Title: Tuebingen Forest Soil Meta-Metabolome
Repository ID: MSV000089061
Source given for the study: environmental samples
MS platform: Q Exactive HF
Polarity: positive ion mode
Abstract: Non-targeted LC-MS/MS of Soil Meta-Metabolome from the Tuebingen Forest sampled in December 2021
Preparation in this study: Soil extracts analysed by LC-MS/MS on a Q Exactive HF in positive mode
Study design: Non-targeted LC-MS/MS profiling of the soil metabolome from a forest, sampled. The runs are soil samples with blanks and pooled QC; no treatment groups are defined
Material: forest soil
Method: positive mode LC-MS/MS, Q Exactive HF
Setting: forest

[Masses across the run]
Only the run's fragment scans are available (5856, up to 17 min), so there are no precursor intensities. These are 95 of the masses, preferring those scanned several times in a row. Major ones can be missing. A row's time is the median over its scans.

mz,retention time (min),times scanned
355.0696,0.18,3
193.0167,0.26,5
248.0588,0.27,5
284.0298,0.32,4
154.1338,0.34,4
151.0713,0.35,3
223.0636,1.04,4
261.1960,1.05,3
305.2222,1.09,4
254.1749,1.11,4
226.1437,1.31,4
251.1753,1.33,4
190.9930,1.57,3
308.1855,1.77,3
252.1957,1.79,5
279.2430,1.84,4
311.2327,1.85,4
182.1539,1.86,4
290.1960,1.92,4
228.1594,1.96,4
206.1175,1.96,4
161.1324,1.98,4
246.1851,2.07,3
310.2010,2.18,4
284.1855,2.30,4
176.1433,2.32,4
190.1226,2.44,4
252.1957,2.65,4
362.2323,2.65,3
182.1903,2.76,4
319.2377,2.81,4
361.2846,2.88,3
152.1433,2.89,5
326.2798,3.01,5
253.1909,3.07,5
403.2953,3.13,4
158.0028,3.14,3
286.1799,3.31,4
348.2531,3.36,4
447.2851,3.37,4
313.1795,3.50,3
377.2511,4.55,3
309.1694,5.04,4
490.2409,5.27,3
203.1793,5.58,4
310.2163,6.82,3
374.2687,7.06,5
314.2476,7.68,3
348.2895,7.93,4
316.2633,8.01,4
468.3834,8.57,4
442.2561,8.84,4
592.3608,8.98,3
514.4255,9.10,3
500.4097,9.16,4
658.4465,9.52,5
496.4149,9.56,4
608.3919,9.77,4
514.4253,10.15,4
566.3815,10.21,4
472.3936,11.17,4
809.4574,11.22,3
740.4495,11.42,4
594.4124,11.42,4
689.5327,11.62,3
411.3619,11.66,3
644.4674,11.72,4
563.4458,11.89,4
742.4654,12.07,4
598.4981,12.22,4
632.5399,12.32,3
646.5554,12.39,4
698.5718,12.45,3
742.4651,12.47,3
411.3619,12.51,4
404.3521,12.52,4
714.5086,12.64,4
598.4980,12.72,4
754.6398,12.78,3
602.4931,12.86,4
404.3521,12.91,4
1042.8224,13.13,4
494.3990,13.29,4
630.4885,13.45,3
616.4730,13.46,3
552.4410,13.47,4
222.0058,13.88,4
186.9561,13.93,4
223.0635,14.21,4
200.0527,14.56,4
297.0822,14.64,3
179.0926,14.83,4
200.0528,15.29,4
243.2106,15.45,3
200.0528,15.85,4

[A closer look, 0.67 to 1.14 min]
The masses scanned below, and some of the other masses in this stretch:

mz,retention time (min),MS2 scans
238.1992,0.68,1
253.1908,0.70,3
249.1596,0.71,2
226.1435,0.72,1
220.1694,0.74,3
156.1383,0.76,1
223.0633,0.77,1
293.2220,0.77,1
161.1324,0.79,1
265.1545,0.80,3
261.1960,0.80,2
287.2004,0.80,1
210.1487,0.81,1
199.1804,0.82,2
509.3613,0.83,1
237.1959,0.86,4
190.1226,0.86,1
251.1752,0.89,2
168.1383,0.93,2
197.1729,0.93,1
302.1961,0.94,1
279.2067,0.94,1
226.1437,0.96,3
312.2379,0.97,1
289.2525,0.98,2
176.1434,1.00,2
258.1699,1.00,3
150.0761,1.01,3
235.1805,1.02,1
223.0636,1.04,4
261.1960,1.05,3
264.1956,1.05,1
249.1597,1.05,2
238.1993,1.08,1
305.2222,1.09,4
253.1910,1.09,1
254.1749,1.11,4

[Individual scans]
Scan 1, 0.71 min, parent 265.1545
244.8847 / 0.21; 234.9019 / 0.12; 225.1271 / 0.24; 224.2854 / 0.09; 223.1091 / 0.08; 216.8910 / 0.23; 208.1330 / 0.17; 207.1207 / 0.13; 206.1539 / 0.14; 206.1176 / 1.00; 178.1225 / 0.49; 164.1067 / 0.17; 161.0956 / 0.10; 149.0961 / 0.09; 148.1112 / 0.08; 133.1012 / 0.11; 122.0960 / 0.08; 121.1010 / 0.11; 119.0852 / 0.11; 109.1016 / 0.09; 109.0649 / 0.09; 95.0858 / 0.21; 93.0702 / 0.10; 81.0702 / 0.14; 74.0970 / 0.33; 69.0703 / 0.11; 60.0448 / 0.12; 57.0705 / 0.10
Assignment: Fragments with one fitting formula: 164.1067 C10H14NO+, 149.0961 C10H13O+, 119.0852 C9H11+, 109.1016 C8H13+, 109.0649 C7H9O+, 95.0858 C7H11+, 93.0702 C7H9+, 81.0702 C6H9+, 74.0970 C4H12N+, 69.0703 C5H9+, 60.0448 C2H6NO+. Formula candidates: C14H21N2O3+ 0.43.

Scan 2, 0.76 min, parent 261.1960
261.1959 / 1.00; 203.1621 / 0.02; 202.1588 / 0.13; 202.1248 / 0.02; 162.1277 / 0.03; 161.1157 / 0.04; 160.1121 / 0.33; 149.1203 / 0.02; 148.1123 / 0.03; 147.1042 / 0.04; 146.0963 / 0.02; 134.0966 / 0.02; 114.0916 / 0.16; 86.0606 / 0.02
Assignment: Ion C16H25N2O+, likely [M+H]+ of C16H24N2O; structure open. Estimated probability 0.96.
Possible structures for C16H24N2O [M+H]+ (probability):
8% CC(=O)NC(C)CCc1ccc2c(c1)CCCN2C (in silico)
4% CC1CC2CC3=C(CCC(=O)N3)C3(C1)NCCCC23
88% none of these
Peaks:
86.0606 = C4H8NO+
114.0916 = C6H12NO+
134.0966 = C9H12N+
146.0963 = C10H12N+
147.1042 = C10H13N+•
148.1123 = C10H14N+
160.1121 = C11H14N+
162.1277 = C11H16N+ (loss of C5H9NO)
202.1588 = C14H20N+ (loss of C2H5NO)
261.1959 = C16H25N2O+ (precursor)

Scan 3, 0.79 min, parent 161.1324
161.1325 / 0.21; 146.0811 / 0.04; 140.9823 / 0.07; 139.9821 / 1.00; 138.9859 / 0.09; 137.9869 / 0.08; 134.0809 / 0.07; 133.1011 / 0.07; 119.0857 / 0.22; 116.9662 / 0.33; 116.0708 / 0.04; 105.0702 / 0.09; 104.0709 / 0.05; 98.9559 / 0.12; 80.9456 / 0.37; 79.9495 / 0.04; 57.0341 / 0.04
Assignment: Ion formula probably C12H17+. This ion alone may not settle the call. Much of the strong signal is not assigned to this ion.

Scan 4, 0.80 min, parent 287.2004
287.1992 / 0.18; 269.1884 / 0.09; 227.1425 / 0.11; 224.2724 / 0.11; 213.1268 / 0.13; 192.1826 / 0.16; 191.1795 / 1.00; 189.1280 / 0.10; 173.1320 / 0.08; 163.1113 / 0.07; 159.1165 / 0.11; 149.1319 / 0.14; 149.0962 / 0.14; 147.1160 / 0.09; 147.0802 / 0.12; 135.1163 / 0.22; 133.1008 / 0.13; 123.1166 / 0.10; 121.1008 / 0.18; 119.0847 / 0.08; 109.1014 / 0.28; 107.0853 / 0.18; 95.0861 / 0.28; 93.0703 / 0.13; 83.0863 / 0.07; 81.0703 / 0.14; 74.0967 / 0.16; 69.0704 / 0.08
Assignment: Ion formula probably C19H27O2+. This spectrum alone may not be enough to confirm it. Estimated probability 0.78.
Peaks:
69.0704 = C5H9+
81.0703 = C6H9+
83.0863 = C6H11+
93.0703 = C7H9+
95.0861 = C7H11+
107.0853 = C8H11+
109.1014 = C8H13+
119.0847 = C9H11+
147.0802 = C10H11O+
149.0962 = C10H13O+
163.1113 = C11H15O+
189.1280 = C13H17O+ (loss of C6H10O)
191.1795 = C14H23+ (loss of C5H4O2)
213.1268 = C15H17O+ (loss of C4H10O)
227.1425 = C16H19O+ (loss of C3H8O)
287.1992 = C19H27O2+ (precursor)

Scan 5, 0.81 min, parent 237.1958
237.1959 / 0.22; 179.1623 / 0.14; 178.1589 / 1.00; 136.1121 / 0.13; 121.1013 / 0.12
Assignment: Ion formula C14H25N2O+; adduct and structure open. Estimated probability 0.96.
Peaks:
136.1121 = C9H14N+
178.1589 = C12H20N+ (loss of C2H5NO)
237.1959 = C14H25N2O+ (precursor)

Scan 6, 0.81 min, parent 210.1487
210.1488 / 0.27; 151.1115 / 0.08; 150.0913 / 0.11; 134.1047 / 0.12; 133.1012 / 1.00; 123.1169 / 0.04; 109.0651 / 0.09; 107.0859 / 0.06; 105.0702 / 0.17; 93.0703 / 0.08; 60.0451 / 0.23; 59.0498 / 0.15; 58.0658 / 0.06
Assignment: Ion formula C12H20NO2+; adduct and structure open. Estimated probability 1.00.
Peaks:
58.0658 = C3H8N+
59.0498 = C3H7O+
60.0451 = C2H6NO+
93.0703 = C7H9+
105.0702 = C8H9+
107.0859 = C8H11+
109.0651 = C7H9O+
150.0913 = C9H12NO+ (loss of C3H8O)
151.1115 = C10H15O+ (loss of C2H5NO)
210.1488 = C12H20NO2+ (precursor)

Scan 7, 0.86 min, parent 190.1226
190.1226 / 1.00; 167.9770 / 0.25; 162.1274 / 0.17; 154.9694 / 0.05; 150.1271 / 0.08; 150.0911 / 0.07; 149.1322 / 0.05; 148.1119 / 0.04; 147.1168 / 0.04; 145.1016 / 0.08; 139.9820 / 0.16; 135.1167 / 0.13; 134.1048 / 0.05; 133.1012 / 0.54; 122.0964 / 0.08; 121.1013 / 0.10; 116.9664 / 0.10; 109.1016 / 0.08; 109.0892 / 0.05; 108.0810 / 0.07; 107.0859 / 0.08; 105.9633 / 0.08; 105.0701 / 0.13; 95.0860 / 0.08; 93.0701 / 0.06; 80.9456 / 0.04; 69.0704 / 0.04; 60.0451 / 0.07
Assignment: Ion formula C12H16NO+; adduct and structure open. Estimated probability 0.95.
Peaks:
60.0451 = C2H6NO+
69.0704 = C5H9+
93.0701 = C7H9+ (loss of C5H7NO)
95.0860 = C7H11+ (loss of C5H5NO)
105.0701 = C8H9+ (loss of C4H7NO)
107.0859 = C8H11+ (loss of C4H5NO)
108.0810 = C7H10N+ (loss of C5H6O)
109.1016 = C8H13+ (loss of C4H3NO)
122.0964 = C8H12N+ (loss of C4H4O)
148.1119 = C10H14N+ (loss of C2H2O)
150.0911 = C9H12NO+ (loss of C3H4)
162.1274 = C11H16N+ (loss of CO)
190.1226 = C12H16NO+ (precursor)

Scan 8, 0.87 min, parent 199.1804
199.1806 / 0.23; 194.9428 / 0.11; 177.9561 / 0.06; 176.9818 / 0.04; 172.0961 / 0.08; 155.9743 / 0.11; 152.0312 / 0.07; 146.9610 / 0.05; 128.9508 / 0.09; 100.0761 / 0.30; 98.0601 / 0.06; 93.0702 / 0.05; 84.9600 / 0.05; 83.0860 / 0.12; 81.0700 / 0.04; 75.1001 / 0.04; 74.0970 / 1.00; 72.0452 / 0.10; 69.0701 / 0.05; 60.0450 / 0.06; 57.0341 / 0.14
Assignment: Ion C11H23N2O+, likely [M+H]+ of C11H22N2O; structure open. Estimated probability 0.93.
Possible structures for C11H22N2O [M+H]+ (probability):
19% 3-cyclohexyl-1,1-diethylurea, CCN(CC)C(=O)NC1CCCCC1
81% none of these
Peaks:
57.0341 = C3H5O+
60.0450 = C2H6NO+
69.0701 = C5H9+
72.0452 = C3H6NO+
74.0970 = C4H12N+
81.0700 = C6H9+
83.0860 = C6H11+
93.0702 = C7H9+
98.0601 = C5H8NO+
100.0761 = C5H10NO+ (loss of C6H13N)
199.1806 = C11H23N2O+ (precursor)

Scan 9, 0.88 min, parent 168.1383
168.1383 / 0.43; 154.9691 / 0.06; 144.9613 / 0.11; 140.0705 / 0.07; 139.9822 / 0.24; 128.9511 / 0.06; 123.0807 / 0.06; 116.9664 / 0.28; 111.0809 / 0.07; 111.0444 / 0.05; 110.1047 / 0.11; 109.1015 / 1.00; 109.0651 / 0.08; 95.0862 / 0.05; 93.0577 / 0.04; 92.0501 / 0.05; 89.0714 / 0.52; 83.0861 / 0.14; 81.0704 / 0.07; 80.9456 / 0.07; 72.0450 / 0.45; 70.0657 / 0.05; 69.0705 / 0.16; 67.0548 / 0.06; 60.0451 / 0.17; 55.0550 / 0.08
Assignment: Ion formula C10H18NO+; adduct and structure open. Estimated probability 0.97.
Peaks:
55.0550 = C4H7+
60.0451 = C2H6NO+
67.0548 = C5H7+
69.0705 = C5H9+ (loss of C5H9NO)
70.0657 = C4H8N+ (loss of C6H10O)
72.0450 = C3H6NO+ (loss of C7H12)
81.0704 = C6H9+ (loss of C4H9NO)
83.0861 = C6H11+ (loss of C4H7NO)
92.0501 = C6H6N+
95.0862 = C7H11+ (loss of C3H7NO)
109.0651 = C7H9O+ (loss of C3H9N)
109.1015 = C8H13+ (loss of C2H5NO)
111.0809 = C7H11O+ (loss of C3H7N)
123.0807 = C8H11O+ (loss of C2H7N)
168.1383 = C10H18NO+ (precursor)

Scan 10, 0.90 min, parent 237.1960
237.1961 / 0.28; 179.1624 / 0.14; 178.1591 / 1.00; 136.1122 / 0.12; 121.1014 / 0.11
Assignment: Ion C14H25N2O+, likely [M+H]+ of C14H24N2O; structure open. Estimated probability 0.87.
Possible structures for C14H24N2O [M+H]+ (probability):
11% CC(=O)NC1(C)CCC2CC1C(C)=NC2(C)C
89% none of these
Peaks:
136.1122 = C9H14N+
178.1591 = C12H20N+ (loss of C2H5NO)
237.1961 = C14H25N2O+ (precursor)

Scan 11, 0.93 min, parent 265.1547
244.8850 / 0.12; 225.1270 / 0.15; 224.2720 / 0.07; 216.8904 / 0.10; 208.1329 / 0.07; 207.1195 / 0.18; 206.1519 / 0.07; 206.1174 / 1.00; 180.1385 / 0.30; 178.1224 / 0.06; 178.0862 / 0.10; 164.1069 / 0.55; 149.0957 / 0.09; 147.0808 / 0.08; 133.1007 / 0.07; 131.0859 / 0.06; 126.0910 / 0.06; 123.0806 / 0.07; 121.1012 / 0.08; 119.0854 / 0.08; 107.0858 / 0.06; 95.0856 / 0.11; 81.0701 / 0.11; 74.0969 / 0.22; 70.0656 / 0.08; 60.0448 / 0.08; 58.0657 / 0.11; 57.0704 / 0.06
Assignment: Ion formula probably C14H21N2O3+. This spectrum alone may not be enough to confirm it. Estimated probability 0.58.
Peaks:
57.0704 = C4H9+
58.0657 = C3H8N+
60.0448 = C2H6NO+
70.0656 = C4H8N+
74.0969 = C4H12N+
81.0701 = C6H9+
95.0856 = C7H11+
107.0858 = C8H11+
119.0854 = C9H11+
123.0806 = C8H11O+
126.0910 = C7H12NO+
147.0808 = C10H11O+
149.0957 = C10H13O+
164.1069 = C10H14NO+
178.0862 = C10H12NO2+ (loss of C4H9NO)
178.1224 = C11H16NO+ (loss of C3H5NO2)
180.1385 = C11H18NO+ (loss of C3H3NO2)
206.1174 = C12H16NO2+ (loss of C2H5NO)
208.1329 = C12H18NO2+ (loss of C2H3NO)

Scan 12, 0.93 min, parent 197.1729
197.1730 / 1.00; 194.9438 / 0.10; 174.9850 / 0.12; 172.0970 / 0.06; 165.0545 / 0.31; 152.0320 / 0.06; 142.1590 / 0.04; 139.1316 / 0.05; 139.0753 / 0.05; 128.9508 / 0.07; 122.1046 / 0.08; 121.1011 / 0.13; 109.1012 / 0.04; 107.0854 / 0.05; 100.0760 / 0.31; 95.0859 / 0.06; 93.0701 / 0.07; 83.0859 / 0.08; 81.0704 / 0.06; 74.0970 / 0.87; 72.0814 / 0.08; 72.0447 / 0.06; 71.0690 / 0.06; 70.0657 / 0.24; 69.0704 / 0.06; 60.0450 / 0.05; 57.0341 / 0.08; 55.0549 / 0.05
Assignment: Ion formula C12H22NO+; adduct and structure open. The selected precursor is its M+1 isotope peak. Estimated probability 0.93.

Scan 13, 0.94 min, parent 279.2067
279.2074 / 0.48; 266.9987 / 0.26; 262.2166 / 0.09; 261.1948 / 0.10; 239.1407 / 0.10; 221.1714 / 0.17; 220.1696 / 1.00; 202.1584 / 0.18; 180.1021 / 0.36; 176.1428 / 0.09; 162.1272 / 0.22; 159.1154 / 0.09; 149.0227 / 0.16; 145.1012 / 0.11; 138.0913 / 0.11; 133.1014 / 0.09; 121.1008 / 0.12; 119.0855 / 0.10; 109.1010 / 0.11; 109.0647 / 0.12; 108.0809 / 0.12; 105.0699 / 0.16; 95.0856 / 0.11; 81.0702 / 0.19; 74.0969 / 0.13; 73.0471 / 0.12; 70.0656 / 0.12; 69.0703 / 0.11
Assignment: Formula candidates: C16H27N2O2+ 0.84. If right, neutral C16H26N2O2, [M+H]+. Under C16H27N2O2+: fragment formulas: 220.1696 C14H22NO+, 202.1584 C14H20N+, 180.1021 C10H14NO2+, 176.1428 C12H18N+, 162.1272 C11H16N+, 138.0913 C8H12NO+, 119.0855 C9H11+, 109.1010 C8H13+, 109.0647 C7H9O+, 108.0809 C7H10N+, 105.0699 C8H9+, 95.0856 C7H11+, 81.0702 C6H9+, 74.0969 C4H12N+, 70.0656 C4H8N+, 69.0703 C5H9+.

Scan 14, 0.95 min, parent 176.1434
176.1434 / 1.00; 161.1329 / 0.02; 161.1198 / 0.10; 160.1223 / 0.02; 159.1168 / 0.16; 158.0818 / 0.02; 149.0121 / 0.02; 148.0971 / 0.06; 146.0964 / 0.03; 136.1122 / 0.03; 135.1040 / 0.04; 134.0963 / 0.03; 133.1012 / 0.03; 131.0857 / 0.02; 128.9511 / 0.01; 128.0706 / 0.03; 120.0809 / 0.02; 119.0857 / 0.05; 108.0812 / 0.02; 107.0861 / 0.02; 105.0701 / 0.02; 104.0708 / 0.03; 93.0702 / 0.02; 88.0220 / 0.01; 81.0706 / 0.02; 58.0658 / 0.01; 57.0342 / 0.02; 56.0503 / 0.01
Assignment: Ion formula C12H18N+; adduct and structure open. Estimated probability 0.99.
Peaks:
56.0503 = C3H6N+
58.0658 = C3H8N+
81.0706 = C6H9+ (loss of C6H9N)
93.0702 = C7H9+ (loss of C5H9N)
105.0701 = C8H9+ (loss of C4H9N)
107.0861 = C8H11+ (loss of C4H7N)
108.0812 = C7H10N+ (loss of C5H8)
119.0857 = C9H11+ (loss of C3H7N)
120.0809 = C8H10N+ (loss of C4H8)
134.0963 = C9H12N+ (loss of C3H6)
135.1040 = C9H13N+•
136.1122 = C9H14N+ (loss of C3H4)
146.0964 = C10H12N+ (loss of C2H6)
176.1434 = C12H18N+ (precursor)

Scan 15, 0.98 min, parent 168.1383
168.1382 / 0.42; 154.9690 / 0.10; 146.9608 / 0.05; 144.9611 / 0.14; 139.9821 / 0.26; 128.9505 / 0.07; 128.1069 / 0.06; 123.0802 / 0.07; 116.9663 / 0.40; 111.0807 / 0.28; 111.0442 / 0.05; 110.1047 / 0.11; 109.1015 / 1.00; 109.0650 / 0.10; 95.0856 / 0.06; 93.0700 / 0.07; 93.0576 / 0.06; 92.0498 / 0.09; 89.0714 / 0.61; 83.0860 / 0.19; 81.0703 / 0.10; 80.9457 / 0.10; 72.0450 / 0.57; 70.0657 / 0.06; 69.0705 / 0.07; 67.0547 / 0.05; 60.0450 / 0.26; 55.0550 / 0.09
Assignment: Ion formula C10H18NO+; adduct and structure open. Estimated probability 0.97.
Peaks:
55.0550 = C4H7+
60.0450 = C2H6NO+
67.0547 = C5H7+
69.0705 = C5H9+ (loss of C5H9NO)
70.0657 = C4H8N+ (loss of C6H10O)
72.0450 = C3H6NO+ (loss of C7H12)
81.0703 = C6H9+ (loss of C4H9NO)
83.0860 = C6H11+ (loss of C4H7NO)
92.0498 = C6H6N+
93.0700 = C7H9+ (loss of C3H9NO)
95.0856 = C7H11+ (loss of C3H7NO)
109.0650 = C7H9O+ (loss of C3H9N)
109.1015 = C8H13+ (loss of C2H5NO)
111.0807 = C7H11O+ (loss of C3H7N)
123.0802 = C8H11O+ (loss of C2H7N)
128.1069 = C7H14NO+ (loss of C3H4)
168.1382 = C10H18NO+ (precursor)

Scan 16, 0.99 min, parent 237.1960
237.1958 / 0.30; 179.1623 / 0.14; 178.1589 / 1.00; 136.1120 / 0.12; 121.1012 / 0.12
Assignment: Ion C14H25N2O+, likely [M+H]+ of C14H24N2O; structure open. Estimated probability 0.87.
Possible structures for C14H24N2O [M+H]+ (probability):
11% CC(=O)NC1(C)CCC2CC1C(C)=NC2(C)C
89% none of these
Peaks:
136.1120 = C9H14N+
178.1589 = C12H20N+ (loss of C2H5NO)
237.1958 = C14H25N2O+ (precursor)

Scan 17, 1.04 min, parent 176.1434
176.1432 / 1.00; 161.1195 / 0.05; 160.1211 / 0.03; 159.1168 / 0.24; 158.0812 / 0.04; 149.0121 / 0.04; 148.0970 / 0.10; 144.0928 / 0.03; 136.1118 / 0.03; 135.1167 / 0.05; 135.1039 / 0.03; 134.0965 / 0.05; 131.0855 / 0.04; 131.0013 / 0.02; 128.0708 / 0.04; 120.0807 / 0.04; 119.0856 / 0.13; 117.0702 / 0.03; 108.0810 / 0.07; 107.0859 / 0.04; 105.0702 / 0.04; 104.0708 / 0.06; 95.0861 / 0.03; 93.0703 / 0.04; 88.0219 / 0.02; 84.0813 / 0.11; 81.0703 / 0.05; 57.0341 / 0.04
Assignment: Ion formula C12H18N+; adduct and structure open. Estimated probability 0.99.
Peaks:
81.0703 = C6H9+ (loss of C6H9N)
84.0813 = C5H10N+ (loss of C7H8)
93.0703 = C7H9+ (loss of C5H9N)
95.0861 = C7H11+ (loss of C5H7N)
105.0702 = C8H9+ (loss of C4H9N)
107.0859 = C8H11+ (loss of C4H7N)
108.0810 = C7H10N+ (loss of C5H8)
117.0702 = C9H9+ (loss of C3H9N)
119.0856 = C9H11+ (loss of C3H7N)
120.0807 = C8H10N+ (loss of C4H8)
134.0965 = C9H12N+ (loss of C3H6)
135.1039 = C9H13N+•
136.1118 = C9H14N+ (loss of C3H4)
144.0928 = C11H12+•
176.1432 = C12H18N+ (precursor)

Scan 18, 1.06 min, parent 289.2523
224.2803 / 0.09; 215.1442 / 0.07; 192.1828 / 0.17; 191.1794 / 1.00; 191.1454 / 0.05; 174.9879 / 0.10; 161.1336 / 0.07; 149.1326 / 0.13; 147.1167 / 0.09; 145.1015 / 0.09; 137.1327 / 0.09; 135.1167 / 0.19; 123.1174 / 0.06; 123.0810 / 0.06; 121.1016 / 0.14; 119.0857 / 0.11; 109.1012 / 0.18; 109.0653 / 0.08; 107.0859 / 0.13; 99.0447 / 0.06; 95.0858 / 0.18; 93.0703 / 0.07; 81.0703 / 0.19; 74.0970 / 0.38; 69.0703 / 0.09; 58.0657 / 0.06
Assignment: Ion formula C20H33O+; adduct and structure open. Estimated probability 1.00.
Peaks:
69.0703 = C5H9+
81.0703 = C6H9+
93.0703 = C7H9+
95.0858 = C7H11+
107.0859 = C8H11+
109.0653 = C7H9O+
109.1012 = C8H13+
119.0857 = C9H11+
123.0810 = C8H11O+
137.1327 = C10H17+
191.1794 = C14H23+ (loss of C6H10O)

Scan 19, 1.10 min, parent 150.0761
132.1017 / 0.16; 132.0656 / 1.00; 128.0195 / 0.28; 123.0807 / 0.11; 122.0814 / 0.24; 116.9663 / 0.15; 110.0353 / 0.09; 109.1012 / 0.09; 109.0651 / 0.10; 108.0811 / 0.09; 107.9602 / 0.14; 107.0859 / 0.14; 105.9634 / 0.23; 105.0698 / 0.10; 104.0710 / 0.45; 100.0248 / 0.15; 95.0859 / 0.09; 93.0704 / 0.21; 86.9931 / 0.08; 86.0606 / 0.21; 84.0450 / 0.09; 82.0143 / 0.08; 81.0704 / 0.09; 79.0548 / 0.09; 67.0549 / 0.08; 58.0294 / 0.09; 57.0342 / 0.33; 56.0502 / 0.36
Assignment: Ion C5H12NO4+, likely [M+H]+ of C5H11NO4; structure open. Estimated probability 0.92.
Peaks:
56.0502 = C3H6N+ (loss of C2H6O4)
57.0342 = C3H5O+ (loss of C2H7NO3)
58.0294 = C2H4NO+ (loss of C3H8O3)
84.0450 = C4H6NO+
86.0606 = C4H8NO+ (loss of CH2O2 + H2O)
104.0710 = C4H10NO2+ (loss of CH2O2)
122.0814 = C4H12NO3+ (loss of CO)
132.0656 = C5H10NO3+ (loss of H2O)

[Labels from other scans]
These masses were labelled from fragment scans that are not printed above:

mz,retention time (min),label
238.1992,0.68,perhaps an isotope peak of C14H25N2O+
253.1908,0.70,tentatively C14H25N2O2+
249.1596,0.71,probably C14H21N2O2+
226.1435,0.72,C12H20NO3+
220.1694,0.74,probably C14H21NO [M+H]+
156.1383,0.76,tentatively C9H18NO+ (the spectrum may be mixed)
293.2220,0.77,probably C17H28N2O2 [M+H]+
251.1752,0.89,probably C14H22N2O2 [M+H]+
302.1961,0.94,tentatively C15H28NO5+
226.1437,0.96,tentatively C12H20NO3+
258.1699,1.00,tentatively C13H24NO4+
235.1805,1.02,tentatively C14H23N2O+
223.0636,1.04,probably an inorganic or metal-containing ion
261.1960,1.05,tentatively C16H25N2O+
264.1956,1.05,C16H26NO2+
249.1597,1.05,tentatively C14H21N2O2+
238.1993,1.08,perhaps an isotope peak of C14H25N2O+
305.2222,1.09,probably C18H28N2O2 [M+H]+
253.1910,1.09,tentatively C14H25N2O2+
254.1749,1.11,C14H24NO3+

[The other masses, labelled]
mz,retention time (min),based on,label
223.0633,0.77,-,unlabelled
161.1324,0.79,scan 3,tentatively C12H17+ (the spectrum may be mixed)
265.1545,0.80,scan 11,tentatively C14H21N2O3+
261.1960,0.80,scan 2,probably C16H24N2O [M+H]+
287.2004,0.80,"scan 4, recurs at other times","tentatively C19H27O2+ (perhaps background, or a peak's tail)"
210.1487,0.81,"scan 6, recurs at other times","C12H20NO2+ (perhaps background, or a peak's tail)"
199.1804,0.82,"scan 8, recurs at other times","probably C11H22N2O [M+H]+ (perhaps background, or a peak's tail)"
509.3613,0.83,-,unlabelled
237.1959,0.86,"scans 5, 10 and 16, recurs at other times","probably C14H24N2O [M+H]+ (perhaps background, or a peak's tail)"
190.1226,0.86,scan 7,C12H16NO+
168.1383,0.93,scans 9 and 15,C10H18NO+
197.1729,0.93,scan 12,perhaps an isotope peak of C12H22NO+
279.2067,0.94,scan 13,unlabelled
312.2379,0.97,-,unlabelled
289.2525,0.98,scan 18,C20H33O+
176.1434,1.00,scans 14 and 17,C12H18N+
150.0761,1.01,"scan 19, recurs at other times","probably C5H11NO4 [M+H]+ (perhaps background, or a peak's tail)"